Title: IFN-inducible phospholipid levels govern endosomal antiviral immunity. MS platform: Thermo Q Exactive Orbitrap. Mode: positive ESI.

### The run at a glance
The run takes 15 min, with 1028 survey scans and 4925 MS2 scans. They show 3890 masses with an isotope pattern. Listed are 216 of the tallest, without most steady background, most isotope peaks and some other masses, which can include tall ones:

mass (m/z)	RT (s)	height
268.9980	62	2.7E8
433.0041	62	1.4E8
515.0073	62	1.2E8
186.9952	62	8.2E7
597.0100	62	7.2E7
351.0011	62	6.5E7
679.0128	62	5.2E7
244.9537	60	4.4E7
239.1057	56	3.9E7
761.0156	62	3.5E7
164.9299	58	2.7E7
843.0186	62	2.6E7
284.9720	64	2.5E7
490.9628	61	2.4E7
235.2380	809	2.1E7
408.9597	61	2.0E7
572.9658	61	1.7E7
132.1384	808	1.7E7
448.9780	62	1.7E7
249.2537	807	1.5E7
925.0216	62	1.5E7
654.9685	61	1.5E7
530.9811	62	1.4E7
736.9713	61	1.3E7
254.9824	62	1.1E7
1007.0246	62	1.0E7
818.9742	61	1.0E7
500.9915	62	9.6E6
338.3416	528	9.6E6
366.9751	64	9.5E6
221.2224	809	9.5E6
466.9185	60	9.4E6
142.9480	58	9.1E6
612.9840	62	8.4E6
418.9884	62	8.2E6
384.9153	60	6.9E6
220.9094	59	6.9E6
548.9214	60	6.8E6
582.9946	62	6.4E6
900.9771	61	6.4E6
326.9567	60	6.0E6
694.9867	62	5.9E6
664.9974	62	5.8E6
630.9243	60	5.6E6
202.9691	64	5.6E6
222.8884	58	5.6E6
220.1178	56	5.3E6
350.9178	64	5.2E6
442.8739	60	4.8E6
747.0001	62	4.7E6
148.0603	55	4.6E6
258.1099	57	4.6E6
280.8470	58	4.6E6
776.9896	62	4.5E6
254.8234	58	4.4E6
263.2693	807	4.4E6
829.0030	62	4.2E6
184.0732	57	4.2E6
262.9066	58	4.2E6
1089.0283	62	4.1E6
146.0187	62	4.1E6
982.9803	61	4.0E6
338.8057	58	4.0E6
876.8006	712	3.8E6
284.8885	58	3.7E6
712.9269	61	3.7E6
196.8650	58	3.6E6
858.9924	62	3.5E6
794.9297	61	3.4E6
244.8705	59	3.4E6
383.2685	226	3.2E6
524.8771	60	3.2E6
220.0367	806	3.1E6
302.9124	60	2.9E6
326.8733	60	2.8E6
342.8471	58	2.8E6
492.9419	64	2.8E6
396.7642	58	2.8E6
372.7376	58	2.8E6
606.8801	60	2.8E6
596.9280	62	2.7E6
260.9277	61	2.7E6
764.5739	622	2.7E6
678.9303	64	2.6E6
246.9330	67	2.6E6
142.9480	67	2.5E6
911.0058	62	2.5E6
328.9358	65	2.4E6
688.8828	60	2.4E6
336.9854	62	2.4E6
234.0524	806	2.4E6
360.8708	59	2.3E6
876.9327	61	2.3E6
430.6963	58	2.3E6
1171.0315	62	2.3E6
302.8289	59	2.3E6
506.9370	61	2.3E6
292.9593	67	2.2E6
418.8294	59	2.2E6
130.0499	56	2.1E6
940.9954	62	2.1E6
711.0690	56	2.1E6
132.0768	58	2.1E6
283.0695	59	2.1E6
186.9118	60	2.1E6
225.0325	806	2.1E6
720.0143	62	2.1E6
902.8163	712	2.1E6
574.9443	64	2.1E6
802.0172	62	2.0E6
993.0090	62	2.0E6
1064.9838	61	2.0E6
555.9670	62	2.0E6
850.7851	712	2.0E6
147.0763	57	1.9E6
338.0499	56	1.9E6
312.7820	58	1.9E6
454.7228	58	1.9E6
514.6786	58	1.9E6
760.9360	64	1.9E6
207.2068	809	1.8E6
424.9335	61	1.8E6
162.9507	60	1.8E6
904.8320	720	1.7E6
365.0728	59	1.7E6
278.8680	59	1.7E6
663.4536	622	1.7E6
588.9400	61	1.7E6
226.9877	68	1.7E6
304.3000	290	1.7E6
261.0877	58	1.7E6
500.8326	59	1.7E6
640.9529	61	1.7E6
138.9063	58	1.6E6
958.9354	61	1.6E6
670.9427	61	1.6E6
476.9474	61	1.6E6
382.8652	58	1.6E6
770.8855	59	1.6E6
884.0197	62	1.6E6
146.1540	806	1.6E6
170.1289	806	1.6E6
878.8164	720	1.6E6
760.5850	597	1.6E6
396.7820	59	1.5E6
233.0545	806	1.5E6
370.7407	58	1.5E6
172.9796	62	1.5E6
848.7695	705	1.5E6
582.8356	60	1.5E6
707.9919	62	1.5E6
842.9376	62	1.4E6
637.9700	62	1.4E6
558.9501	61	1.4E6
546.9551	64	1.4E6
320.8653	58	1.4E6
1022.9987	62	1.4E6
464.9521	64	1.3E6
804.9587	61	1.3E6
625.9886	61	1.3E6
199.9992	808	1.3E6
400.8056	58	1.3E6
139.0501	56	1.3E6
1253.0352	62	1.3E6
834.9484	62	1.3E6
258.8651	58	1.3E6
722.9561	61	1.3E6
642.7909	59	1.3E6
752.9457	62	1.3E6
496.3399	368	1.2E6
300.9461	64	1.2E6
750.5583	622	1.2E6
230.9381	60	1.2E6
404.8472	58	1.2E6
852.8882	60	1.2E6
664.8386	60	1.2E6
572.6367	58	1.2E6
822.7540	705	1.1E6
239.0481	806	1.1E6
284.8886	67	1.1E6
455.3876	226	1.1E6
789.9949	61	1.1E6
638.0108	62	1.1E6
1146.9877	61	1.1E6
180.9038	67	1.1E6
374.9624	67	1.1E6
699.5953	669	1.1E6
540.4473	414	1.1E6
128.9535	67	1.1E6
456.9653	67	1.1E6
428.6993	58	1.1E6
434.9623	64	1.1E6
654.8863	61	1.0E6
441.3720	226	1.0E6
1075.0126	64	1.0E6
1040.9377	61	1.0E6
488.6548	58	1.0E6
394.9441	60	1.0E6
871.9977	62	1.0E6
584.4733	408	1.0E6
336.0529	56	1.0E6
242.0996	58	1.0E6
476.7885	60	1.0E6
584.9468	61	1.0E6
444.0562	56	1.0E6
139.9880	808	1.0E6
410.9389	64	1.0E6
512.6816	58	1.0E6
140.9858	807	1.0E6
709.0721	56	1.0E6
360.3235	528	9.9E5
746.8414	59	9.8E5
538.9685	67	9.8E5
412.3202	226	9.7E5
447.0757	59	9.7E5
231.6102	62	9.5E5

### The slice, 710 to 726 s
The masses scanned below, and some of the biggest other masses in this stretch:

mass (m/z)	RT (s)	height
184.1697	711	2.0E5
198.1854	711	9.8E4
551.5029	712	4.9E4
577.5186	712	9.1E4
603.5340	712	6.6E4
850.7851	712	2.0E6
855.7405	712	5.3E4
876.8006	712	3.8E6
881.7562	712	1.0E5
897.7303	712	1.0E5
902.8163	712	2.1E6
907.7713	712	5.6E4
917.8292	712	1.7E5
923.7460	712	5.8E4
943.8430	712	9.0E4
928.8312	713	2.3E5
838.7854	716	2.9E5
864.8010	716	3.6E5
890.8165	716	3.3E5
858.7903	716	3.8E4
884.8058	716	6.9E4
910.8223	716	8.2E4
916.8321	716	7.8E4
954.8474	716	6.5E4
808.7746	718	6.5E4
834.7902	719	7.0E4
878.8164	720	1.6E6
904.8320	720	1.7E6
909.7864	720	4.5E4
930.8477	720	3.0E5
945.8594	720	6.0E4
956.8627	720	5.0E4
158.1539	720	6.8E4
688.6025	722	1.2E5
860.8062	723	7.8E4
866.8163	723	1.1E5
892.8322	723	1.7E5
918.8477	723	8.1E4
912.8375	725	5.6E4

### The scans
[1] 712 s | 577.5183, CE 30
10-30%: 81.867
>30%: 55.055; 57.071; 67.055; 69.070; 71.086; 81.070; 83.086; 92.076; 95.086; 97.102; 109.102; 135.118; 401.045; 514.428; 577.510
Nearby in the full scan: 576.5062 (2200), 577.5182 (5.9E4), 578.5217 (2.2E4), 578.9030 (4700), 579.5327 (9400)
Ion formula C37H69O4+; adduct and structure open. A better scan would help confirm this.
Peak assignments: 55.055 C4H7+; 57.071 C4H9+; 67.055 C5H7+; 69.070 C5H9+; 71.086 C5H11+; 81.070 C6H9+; 83.086 C6H11+; 95.086 C7H11+; 97.102 C7H13+; 109.102 C8H13+; 135.118 C10H15+

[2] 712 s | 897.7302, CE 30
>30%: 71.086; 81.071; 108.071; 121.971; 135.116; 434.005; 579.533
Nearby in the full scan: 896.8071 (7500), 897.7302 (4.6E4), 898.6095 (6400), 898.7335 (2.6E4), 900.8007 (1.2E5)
Ion formula C55H102KO6+; adduct and structure open. Another ion of the same compound would help confirm this.

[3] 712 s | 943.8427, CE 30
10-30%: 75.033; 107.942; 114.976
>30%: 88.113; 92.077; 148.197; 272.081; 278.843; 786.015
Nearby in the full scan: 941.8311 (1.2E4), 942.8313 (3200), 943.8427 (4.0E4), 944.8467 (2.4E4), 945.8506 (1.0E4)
Ion formula probably C59H111N2O6+. Another ion of the same compound would help confirm this. Much of the strong signal is not assigned to this ion.

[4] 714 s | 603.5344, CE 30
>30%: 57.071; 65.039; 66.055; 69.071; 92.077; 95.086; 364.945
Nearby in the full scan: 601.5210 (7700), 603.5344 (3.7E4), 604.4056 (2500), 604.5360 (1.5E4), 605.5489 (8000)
Likely formula C39H72O5 ([M+H-H2O]+, ion C39H71O4+). Likely class: Glycerolipids.
Peak assignments: 57.071 C4H9+; 65.039 C5H5+; 69.071 C5H9+; 95.086 C7H11+

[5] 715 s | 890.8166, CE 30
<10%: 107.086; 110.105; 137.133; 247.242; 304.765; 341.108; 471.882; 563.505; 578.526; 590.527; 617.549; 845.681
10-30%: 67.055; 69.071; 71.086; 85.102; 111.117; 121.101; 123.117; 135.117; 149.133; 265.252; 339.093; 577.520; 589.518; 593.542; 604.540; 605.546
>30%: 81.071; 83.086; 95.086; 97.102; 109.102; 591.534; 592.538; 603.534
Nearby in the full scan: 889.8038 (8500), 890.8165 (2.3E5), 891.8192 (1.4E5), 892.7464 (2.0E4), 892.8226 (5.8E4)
Ion formula C56H108NO6+; adduct and structure open. Likely class: Glycerolipids.
Peak assignments: 67.055 C5H7+; 69.071 C5H9+; 71.086 C5H11+; 81.071 C6H9+; 83.086 C6H11+; 85.102 C6H13+; 95.086 C7H11+; 97.102 C7H13+; 107.086 C8H11+; 109.102 C8H13+; 111.117 C8H15+; 121.101 C9H13+; 123.117 C9H15+; 135.117 C10H15+; 137.133 C10H17+; 149.133 C11H17+; 563.505 C36H67O4+

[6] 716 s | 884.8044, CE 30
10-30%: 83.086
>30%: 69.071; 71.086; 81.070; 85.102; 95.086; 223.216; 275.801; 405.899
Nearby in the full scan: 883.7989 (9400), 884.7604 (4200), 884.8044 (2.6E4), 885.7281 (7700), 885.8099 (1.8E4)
Ion formula probably C57H106NO5+.
Peak assignments: 69.071 C5H9+; 71.086 C5H11+; 81.070 C6H9+; 83.086 C6H11+; 85.102 C6H13+; 95.086 C7H11+

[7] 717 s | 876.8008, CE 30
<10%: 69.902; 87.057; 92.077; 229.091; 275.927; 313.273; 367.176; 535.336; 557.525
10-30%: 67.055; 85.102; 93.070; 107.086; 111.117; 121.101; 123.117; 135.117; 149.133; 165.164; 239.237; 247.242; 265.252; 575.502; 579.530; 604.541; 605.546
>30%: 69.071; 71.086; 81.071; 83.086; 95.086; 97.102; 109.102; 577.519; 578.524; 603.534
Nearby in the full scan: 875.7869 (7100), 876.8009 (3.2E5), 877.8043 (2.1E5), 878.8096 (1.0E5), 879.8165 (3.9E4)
Appears at about the same time as scan 2, and the two masses fit one molecule, C55H102O6, as [M+K]+ there and [M+NH4]+ here. Level 3: TG 52:2 | C55H102O6 | [M+NH4]+.
Peak assignments: 67.055 C5H7+; 69.071 C5H9+; 71.086 C5H11+; 81.071 C6H9+; 83.086 C6H11+; 85.102 C6H13+; 93.070 C7H9+; 95.086 C7H11+; 97.102 C7H13+; 107.086 C8H11+; 109.102 C8H13+; 111.117 C8H15+; 121.101 C9H13+; 123.117 C9H15+; 135.117 C10H15+; 149.133 C11H17+; 165.164 C12H21+; 239.237 C16H31O+

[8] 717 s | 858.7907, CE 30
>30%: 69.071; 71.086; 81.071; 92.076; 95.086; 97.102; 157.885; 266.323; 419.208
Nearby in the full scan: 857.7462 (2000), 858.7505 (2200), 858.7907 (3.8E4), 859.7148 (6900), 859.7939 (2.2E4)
Likely formula C55H100O5 ([M+NH4]+, ion C55H104NO5+). A better scan would help confirm this.
Peak assignments: 69.071 C5H9+; 71.086 C5H11+; 81.071 C6H9+; 95.086 C7H11+; 97.102 C7H13+

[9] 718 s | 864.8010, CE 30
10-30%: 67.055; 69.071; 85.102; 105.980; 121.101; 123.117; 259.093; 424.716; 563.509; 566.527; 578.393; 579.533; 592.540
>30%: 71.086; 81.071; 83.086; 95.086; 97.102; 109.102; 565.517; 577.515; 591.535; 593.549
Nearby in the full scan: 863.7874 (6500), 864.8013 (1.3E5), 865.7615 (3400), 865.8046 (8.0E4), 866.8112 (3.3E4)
Likely formula C54H102O6 ([M+NH4]+, ion C54H106NO6+). Likely class: Glycerolipids.
Peak assignments: 67.055 C5H7+; 69.071 C5H9+; 71.086 C5H11+; 81.071 C6H9+; 83.086 C6H11+; 85.102 C6H13+; 95.086 C7H11+; 97.102 C7H13+; 109.102 C8H13+; 121.101 C9H13+; 123.117 C9H15+

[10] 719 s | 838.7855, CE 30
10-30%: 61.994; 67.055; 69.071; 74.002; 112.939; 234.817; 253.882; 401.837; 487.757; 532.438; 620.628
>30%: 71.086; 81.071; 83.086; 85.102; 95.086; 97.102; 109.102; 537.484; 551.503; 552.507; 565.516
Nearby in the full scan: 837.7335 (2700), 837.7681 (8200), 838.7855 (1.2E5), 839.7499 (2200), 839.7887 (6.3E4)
Likely formula C52H100O6 ([M+NH4]+, ion C52H104NO6+). Likely class: Glycerolipids.
Peak assignments: 67.055 C5H7+; 69.071 C5H9+; 71.086 C5H11+; 81.071 C6H9+; 83.086 C6H11+; 85.102 C6H13+; 95.086 C7H11+; 97.102 C7H13+; 109.102 C8H13+

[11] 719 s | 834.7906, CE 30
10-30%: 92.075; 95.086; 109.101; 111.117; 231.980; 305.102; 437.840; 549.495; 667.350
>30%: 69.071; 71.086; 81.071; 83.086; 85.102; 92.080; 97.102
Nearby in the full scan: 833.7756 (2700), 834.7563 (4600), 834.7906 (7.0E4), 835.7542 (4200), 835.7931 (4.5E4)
Ion formula probably C53H104NO5+.
Peak assignments: 69.071 C5H9+; 71.086 C5H11+; 81.071 C6H9+; 83.086 C6H11+; 85.102 C6H13+; 95.086 C7H11+; 97.102 C7H13+; 109.101 C8H13+; 111.117 C8H15+

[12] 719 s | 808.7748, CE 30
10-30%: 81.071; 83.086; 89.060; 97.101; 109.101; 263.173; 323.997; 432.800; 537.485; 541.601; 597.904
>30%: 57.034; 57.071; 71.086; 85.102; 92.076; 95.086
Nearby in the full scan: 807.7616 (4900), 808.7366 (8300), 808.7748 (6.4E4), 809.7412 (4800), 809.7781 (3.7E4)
Likely formula C51H98O5 ([M+NH4]+, ion C51H102NO5+). Likely class: Glycerolipids.
Peak assignments: 57.034 C3H5O+; 57.071 C4H9+; 71.086 C5H11+; 81.071 C6H9+; 83.086 C6H11+; 85.102 C6H13+; 95.086 C7H11+; 97.101 C7H13+; 109.101 C8H13+

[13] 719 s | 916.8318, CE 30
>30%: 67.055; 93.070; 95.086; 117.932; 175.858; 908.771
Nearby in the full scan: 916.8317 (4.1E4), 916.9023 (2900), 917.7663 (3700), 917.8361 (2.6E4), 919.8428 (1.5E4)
Ion formula probably C58H110NO6+.
Peak assignments: 67.055 C5H7+; 93.070 C7H9+; 95.086 C7H11+

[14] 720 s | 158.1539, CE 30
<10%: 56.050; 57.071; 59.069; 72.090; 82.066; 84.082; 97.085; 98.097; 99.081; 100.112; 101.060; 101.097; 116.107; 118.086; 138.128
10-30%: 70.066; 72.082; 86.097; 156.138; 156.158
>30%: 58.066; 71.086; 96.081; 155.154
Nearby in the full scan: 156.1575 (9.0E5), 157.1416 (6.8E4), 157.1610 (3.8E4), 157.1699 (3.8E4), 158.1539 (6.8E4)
Likely formula C9H19NO ([M+H]+, ion C9H20NO+).
Peak assignments: 57.071 C4H9+; 58.066 C3H8N+; 70.066 C4H8N+; 71.086 C5H11+; 72.082 C4H10N+; 84.082 C5H10N+; 86.097 C5H12N+; 96.081 C6H10N+; 98.097 C6H12N+; 100.112 C6H14N+

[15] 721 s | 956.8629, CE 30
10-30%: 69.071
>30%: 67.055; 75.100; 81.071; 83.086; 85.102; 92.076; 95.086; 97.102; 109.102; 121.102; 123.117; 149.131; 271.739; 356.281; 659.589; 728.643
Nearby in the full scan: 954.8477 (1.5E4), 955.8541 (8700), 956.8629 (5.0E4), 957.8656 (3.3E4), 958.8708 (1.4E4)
Ion formula C61H114NO6+; adduct and structure open. Likely class: Glycerolipids.
Peak assignments: 67.055 C5H7+; 69.071 C5H9+; 81.071 C6H9+; 83.086 C6H11+; 85.102 C6H13+; 95.086 C7H11+; 97.102 C7H13+; 109.102 C8H13+; 121.102 C9H13+; 123.117 C9H15+; 356.281 C20H38NO4+; 659.589 C42H77NO4+•

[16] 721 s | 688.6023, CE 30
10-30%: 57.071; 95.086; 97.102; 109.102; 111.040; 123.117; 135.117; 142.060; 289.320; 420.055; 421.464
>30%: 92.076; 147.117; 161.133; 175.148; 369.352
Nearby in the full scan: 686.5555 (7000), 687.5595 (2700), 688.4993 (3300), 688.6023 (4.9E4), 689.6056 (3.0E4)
Fragments are those of a cholesteryl ester. Mass fits CE 20:5, C47H74O2, as [M+NH4]+.
Peak assignments: 57.071 C4H9+; 95.086 C7H11+; 97.102 C7H13+; 109.102 C8H13+; 123.117 C9H15+; 135.117 C10H15+; 147.117 C11H15+; 161.133 C12H17+; 175.148 C13H19+

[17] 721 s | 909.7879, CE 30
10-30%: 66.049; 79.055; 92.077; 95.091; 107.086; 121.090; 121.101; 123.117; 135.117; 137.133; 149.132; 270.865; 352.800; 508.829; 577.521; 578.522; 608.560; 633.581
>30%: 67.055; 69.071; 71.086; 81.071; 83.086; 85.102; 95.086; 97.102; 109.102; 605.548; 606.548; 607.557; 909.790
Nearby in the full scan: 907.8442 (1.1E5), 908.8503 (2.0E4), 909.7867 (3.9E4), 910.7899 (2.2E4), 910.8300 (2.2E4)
Ion formula probably C57H106NaO6+. This spectrum alone may not be enough to confirm it.
Peak assignments: 67.055 C5H7+; 69.071 C5H9+; 71.086 C5H11+; 79.055 C6H7+; 81.071 C6H9+; 83.086 C6H11+; 85.102 C6H13+; 95.086 C7H11+; 97.102 C7H13+; 107.086 C8H11+; 109.102 C8H13+; 121.101 C9H13+; 123.117 C9H15+; 135.117 C10H15+; 137.133 C10H17+; 149.132 C11H17+; 577.521 C37H69O4+; 633.581 C39H78NaO4+; 909.790 precursor

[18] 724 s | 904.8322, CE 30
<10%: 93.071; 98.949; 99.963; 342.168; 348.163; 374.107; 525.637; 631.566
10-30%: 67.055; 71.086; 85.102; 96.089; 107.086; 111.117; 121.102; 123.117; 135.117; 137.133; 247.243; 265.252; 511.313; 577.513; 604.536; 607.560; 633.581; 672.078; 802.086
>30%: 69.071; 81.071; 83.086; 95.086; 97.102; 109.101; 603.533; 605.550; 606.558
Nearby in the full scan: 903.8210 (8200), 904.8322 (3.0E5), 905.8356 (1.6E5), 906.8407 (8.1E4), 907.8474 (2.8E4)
Ion formula C57H110NO6+; adduct and structure open. Likely class: Glycerolipids.
Peak assignments: 67.055 C5H7+; 69.071 C5H9+; 71.086 C5H11+; 81.071 C6H9+; 83.086 C6H11+; 85.102 C6H13+; 93.071 C7H9+; 95.086 C7H11+; 97.102 C7H13+; 107.086 C8H11+; 109.101 C8H13+; 111.117 C8H15+; 121.102 C9H13+; 123.117 C9H15+; 135.117 C10H15+; 137.133 C10H17+; 247.243 C18H31+

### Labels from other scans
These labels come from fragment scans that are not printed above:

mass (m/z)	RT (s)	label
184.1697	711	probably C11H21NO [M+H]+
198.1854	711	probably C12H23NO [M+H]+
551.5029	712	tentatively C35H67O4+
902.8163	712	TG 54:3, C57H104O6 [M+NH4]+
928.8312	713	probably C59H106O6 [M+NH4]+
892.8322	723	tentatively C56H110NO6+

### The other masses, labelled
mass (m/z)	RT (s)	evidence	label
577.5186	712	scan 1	probably C37H69O4+
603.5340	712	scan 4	probably C39H72O5 [M+H-H2O]+
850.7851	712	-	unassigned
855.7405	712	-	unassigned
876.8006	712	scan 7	TG 52:2, C55H102O6 [M+NH4]+
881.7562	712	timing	probably [M+Na]+ of the molecule that gives 876.8006 (TG 52:2)
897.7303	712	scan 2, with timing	probably [M+K]+ of the molecule that gives 876.8006 (TG 52:2)
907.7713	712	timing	probably [M+Na]+ of the molecule that gives 902.8163 (TG 54:3)
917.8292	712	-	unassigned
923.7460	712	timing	probably [M+K]+ of the molecule that gives 902.8163 (TG 54:3)
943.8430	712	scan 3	tentatively C59H111N2O6+ (the spectrum may be mixed)
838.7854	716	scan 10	probably C52H100O6 [M+NH4]+
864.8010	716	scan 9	probably C54H102O6 [M+NH4]+
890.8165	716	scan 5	C56H108NO6+
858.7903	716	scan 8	probably C55H100O5 [M+NH4]+
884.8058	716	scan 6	tentatively C57H106NO5+
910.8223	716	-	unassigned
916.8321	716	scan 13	tentatively C58H110NO6+
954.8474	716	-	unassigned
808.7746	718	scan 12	probably C51H98O5 [M+NH4]+
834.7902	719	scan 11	tentatively C53H104NO5+
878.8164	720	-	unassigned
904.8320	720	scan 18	C57H110NO6+
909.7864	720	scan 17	tentatively C57H106NaO6+
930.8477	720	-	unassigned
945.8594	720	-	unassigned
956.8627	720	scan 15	C61H114NO6+
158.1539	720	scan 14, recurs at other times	probably C9H19NO [M+H]+ (perhaps background, or a peak's tail)
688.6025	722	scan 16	CE 20:5, C47H74O2 [M+NH4]+
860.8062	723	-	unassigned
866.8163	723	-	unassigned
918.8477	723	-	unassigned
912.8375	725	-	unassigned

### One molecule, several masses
- At 712 s, 3 masses probably come from one molecule, TG 52:2 (C55H102O6): 876.8006 [M+NH4]+, 881.7562 [M+Na]+ and 897.7303 [M+K]+.
- At 712 s, 3 masses probably come from one molecule, TG 54:3 (C57H104O6): 902.8163 [M+NH4]+, 907.7713 [M+Na]+ and 923.7460 [M+K]+.